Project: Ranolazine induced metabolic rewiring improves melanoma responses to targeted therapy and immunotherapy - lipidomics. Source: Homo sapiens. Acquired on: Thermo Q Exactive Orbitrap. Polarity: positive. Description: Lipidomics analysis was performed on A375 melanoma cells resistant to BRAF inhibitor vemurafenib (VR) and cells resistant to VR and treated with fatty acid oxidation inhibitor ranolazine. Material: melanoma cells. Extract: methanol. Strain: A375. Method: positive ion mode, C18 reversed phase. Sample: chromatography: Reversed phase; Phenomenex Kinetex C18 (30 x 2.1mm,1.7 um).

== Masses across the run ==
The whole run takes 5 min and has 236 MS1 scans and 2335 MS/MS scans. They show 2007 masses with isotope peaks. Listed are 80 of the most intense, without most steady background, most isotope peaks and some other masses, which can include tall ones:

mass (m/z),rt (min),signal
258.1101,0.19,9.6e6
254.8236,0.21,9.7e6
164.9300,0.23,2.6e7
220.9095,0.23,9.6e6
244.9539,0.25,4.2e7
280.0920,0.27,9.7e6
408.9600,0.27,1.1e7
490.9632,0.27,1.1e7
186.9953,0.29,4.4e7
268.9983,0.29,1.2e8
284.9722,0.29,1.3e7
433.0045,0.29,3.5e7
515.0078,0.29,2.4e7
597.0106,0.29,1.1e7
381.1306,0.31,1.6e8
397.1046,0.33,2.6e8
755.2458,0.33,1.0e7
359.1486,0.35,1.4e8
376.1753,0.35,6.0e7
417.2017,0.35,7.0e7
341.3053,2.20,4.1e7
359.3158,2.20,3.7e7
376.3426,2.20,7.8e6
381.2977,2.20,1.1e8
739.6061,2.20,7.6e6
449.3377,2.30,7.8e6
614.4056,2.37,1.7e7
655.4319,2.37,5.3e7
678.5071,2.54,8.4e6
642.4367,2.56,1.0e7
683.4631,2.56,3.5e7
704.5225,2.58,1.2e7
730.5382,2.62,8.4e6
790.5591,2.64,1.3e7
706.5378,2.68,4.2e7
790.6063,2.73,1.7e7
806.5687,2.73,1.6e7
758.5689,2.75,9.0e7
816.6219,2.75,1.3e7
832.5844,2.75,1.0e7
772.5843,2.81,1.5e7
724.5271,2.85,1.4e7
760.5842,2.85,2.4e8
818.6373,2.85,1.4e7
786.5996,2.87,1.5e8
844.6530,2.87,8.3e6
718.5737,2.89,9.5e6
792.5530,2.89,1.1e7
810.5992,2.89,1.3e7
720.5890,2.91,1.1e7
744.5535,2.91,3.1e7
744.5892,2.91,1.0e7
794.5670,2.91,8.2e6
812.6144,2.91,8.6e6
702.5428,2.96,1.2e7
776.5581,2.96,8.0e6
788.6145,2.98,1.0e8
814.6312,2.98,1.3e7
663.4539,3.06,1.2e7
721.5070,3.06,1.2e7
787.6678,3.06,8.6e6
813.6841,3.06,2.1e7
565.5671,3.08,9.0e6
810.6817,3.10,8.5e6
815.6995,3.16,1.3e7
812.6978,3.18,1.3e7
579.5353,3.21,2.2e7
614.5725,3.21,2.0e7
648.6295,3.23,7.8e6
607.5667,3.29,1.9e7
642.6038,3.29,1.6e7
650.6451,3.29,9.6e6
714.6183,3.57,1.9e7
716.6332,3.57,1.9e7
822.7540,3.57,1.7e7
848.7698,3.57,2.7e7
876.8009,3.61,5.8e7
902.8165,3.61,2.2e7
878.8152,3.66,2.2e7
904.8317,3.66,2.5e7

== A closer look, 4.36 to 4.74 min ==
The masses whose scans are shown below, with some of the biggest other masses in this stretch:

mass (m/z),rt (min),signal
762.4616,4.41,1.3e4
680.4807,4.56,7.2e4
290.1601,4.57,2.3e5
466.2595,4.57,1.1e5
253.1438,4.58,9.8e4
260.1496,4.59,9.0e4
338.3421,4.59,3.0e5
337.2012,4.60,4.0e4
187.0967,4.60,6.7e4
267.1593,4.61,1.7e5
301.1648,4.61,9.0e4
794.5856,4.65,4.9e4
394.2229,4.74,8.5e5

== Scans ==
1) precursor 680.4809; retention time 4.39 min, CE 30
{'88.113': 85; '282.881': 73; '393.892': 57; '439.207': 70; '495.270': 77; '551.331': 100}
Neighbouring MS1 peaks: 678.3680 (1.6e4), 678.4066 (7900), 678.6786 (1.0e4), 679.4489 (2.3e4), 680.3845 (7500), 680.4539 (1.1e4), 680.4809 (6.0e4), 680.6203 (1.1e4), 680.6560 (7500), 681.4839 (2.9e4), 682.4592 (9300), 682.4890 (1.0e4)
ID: Tentative composition C42H67NO4P+.
Annotated peaks: 439.207 C26H32O4P+ | 495.270 C30H40O4P+ | 551.331 C34H48O4P+

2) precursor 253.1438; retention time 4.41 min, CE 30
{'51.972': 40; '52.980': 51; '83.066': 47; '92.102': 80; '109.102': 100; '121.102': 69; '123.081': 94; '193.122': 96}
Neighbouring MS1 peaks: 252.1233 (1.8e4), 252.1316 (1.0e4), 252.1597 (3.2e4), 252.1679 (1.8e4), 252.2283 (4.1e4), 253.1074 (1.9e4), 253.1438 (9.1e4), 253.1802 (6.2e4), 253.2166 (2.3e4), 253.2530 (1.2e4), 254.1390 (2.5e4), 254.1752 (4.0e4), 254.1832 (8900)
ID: Tentative composition C14H21O4+. A better scan would help confirm this. The spectrum may be mixed.

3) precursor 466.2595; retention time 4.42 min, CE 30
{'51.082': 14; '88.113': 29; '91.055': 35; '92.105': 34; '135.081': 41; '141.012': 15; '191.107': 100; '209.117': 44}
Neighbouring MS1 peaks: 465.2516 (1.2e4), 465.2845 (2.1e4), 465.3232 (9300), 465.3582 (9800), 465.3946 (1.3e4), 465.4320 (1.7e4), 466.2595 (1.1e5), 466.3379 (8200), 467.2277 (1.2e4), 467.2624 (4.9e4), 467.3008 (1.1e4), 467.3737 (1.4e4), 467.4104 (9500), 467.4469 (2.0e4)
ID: Tentative composition C28H36NO5+. This ion alone may not settle the call.

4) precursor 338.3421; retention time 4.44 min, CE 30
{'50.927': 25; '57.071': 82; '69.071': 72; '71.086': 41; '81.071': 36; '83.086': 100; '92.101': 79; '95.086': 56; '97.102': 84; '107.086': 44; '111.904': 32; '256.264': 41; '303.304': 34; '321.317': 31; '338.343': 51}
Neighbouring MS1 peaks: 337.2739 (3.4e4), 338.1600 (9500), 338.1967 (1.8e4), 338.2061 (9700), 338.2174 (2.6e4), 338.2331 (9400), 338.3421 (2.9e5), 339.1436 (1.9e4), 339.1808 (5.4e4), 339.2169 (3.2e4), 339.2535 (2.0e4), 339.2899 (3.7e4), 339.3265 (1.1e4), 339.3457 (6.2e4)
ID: C22H44NO+; most likely C22H43NO as [M+H]+. No structure assigned.
Annotated peaks: 57.071 C4H9+ | 69.071 C5H9+ | 71.086 C5H11+ | 81.071 C6H9+ | 83.086 C6H11+ | 95.086 C7H11+ | 97.102 C7H13+ | 107.086 C8H11+ | 256.264 C16H34NO+ loss of C6H10 | 321.317 C22H41O+ loss of NH3 | 338.343 C22H44NO+ precursor
Chance of each structure for C22H43NO [M+H]+: N-cyclohexylhexadecanamide, CCCCCCCCCCCCCCCC(=O)NC1CCCCC1: 11% | other: 89%

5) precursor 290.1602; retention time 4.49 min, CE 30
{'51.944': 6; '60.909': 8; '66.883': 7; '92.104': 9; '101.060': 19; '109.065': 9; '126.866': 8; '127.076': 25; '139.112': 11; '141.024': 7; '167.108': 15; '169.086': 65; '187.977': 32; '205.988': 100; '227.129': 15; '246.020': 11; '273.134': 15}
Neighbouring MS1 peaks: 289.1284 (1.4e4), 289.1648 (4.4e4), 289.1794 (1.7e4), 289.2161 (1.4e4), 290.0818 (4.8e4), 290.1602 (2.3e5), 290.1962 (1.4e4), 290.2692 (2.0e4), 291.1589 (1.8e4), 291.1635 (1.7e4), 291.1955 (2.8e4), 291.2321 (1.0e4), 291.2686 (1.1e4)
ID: Tentative composition C13H24NO6+. This spectrum alone may not be enough to confirm it.

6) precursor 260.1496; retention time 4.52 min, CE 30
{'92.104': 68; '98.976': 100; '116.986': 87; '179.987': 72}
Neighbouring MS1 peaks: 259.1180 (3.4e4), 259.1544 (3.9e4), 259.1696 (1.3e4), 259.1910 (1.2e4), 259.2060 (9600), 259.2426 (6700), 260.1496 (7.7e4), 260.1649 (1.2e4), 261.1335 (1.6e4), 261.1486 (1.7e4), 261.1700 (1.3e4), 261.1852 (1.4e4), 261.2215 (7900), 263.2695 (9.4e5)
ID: Tentative composition C12H22NO5+. Much of the strong signal is not assigned to this ion.

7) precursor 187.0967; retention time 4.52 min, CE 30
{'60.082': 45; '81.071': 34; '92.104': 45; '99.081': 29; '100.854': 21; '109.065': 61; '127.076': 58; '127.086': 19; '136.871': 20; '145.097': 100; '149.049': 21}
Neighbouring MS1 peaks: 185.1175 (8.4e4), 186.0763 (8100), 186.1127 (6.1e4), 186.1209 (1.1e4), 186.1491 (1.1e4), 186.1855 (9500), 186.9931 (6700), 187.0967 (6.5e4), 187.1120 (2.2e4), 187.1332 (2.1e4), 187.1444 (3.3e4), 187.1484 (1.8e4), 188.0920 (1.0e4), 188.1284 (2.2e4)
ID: Tentative composition C9H15O4+. Much of the strong signal is not assigned to this ion. The spectrum may be mixed.

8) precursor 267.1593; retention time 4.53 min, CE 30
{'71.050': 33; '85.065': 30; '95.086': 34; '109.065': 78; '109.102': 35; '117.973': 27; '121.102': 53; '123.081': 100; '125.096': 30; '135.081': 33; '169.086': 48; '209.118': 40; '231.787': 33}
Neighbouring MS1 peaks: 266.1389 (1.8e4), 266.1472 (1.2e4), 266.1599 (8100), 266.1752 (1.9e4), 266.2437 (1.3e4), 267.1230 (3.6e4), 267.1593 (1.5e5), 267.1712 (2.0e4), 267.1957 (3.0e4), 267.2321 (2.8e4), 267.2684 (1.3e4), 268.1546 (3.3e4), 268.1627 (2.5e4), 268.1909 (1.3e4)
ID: Ion formula C15H23O4+; adduct and structure open.
Annotated peaks: 71.050 C4H7O+ | 85.065 C5H9O+ | 95.086 C7H11+ | 109.065 C7H9O+ | 109.102 C8H13+ | 121.102 C9H13+ | 123.081 C8H11O+ | 125.096 C8H13O+ | 135.081 C9H11O+ | 169.086 C9H13O3+ loss of C6H10O
Chance of each structure for C15H22O4 [M+H]+: CC1=COC2OC3(C)CCC4C(C)CCC1C24OO3: 25% | Sambucinol, CC1=CC23OC4C(O)CC(C)(C4(CO)O2)C3(C)CC1: 6% | Deoxyartemisinin, CC1CCC2C(C)C(=O)OC3OC4(C)CCC1C32O4: 4% | other: 65%

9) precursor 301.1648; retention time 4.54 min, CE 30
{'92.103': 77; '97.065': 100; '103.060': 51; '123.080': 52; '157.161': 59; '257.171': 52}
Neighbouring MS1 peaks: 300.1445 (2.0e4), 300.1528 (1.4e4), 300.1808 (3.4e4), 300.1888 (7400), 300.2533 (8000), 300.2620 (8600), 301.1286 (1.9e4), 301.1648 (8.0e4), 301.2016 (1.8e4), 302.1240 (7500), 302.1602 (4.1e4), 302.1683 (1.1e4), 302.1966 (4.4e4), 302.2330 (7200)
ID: Tentative composition C15H25O6+. This ion alone may not settle the call.

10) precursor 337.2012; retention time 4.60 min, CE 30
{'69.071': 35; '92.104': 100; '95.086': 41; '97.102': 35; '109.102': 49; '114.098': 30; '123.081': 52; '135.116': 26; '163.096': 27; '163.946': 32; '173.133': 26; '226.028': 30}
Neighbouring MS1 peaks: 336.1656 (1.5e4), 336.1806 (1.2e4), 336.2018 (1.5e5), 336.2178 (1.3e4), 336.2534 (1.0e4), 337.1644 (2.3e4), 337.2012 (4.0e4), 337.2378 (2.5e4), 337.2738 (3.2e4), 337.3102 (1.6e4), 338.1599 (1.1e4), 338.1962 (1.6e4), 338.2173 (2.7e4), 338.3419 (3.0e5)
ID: Tentative composition C19H29O5+. This spectrum alone may not be enough to confirm it. The spectrum may be mixed.

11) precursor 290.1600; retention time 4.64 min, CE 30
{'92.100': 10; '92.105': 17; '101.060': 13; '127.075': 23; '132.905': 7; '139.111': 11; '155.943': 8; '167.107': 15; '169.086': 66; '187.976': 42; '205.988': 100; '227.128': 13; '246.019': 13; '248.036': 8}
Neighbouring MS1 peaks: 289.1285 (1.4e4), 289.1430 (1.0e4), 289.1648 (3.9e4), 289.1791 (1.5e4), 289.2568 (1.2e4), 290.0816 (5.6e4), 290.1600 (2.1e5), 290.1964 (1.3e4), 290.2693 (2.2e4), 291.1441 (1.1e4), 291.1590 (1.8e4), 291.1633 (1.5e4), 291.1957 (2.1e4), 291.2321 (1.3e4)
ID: Tentative composition C13H24NO6+. This spectrum alone may not be enough to confirm it. Much of the strong signal is not assigned to this ion.

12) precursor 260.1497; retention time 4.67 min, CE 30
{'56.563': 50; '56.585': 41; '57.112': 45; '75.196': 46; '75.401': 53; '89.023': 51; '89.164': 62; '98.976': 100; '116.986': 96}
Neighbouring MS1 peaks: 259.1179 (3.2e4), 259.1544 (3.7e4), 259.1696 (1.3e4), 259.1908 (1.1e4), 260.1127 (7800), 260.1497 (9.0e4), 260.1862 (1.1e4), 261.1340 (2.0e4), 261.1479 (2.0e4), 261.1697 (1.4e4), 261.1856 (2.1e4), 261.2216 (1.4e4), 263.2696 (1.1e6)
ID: Tentative composition C12H22NO5+. A better scan would help confirm this. Much of the strong signal is not assigned to this ion.

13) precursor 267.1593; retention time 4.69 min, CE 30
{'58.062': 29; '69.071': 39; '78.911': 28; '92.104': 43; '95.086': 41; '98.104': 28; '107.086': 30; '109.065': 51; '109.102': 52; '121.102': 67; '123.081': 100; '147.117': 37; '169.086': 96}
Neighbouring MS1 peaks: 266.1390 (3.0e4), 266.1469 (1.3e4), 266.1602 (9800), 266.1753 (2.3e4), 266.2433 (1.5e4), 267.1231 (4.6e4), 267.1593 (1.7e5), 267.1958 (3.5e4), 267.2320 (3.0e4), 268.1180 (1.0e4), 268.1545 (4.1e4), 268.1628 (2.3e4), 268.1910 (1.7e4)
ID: Ion formula C15H23O4+; adduct and structure open.
Annotated peaks: 69.071 C5H9+ | 95.086 C7H11+ | 107.086 C8H11+ | 109.065 C7H9O+ | 109.102 C8H13+ | 121.102 C9H13+ | 123.081 C8H11O+ | 147.117 C11H15+ | 169.086 C9H13O3+ loss of C6H10O

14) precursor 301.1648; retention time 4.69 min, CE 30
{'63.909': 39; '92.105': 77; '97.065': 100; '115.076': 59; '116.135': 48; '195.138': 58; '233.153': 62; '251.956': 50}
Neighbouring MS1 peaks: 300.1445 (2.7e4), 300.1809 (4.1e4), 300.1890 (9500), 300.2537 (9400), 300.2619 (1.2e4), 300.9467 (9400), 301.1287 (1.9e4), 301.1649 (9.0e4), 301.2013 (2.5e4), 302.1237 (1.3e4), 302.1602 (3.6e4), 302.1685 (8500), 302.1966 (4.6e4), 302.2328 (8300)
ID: Tentative composition C15H25O6+. This ion alone may not settle the call.

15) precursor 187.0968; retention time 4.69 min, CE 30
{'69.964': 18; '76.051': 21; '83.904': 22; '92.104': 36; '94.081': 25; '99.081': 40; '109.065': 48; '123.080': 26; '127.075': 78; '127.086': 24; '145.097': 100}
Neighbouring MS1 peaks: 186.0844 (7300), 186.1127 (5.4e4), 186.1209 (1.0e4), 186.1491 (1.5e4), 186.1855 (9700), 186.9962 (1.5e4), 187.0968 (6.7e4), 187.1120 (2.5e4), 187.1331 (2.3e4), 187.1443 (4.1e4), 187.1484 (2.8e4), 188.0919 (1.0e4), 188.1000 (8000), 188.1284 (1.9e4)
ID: Ion formula C9H15O4+; adduct and structure open. This ion alone may not settle the call. The spectrum may be mixed.

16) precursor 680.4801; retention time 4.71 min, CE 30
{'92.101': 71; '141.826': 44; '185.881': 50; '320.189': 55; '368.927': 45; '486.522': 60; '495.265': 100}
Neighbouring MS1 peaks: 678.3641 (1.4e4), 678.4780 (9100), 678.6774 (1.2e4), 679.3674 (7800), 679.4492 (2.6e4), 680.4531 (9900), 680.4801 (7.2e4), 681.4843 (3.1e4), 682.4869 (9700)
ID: Ion formula C42H67NO4P+; adduct and structure open. This ion alone may not settle the call. Much of the strong signal is not assigned to this ion.

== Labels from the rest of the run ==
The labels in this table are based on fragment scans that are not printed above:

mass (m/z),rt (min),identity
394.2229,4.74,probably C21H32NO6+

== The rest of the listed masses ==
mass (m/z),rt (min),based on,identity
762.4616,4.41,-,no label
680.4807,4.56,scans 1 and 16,tentatively C42H67NO4P+
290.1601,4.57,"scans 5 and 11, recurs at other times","tentatively C13H24NO6+ (perhaps background, or a peak's tail)"
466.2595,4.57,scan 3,tentatively C28H36NO5+
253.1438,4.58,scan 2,tentatively C14H21O4+ (the spectrum may be mixed)
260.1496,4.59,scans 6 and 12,tentatively C12H22NO5+ (the spectrum may be mixed)
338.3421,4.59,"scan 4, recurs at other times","probably C22H43NO [M+H]+ (perhaps background, or a peak's tail)"
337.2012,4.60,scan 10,tentatively C19H29O5+ (the spectrum may be mixed)
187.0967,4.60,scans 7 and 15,tentatively C9H15O4+ (the spectrum may be mixed)
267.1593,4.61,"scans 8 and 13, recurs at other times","C15H23O4+ (perhaps background, or a peak's tail)"
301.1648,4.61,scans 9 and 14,tentatively C15H25O6+
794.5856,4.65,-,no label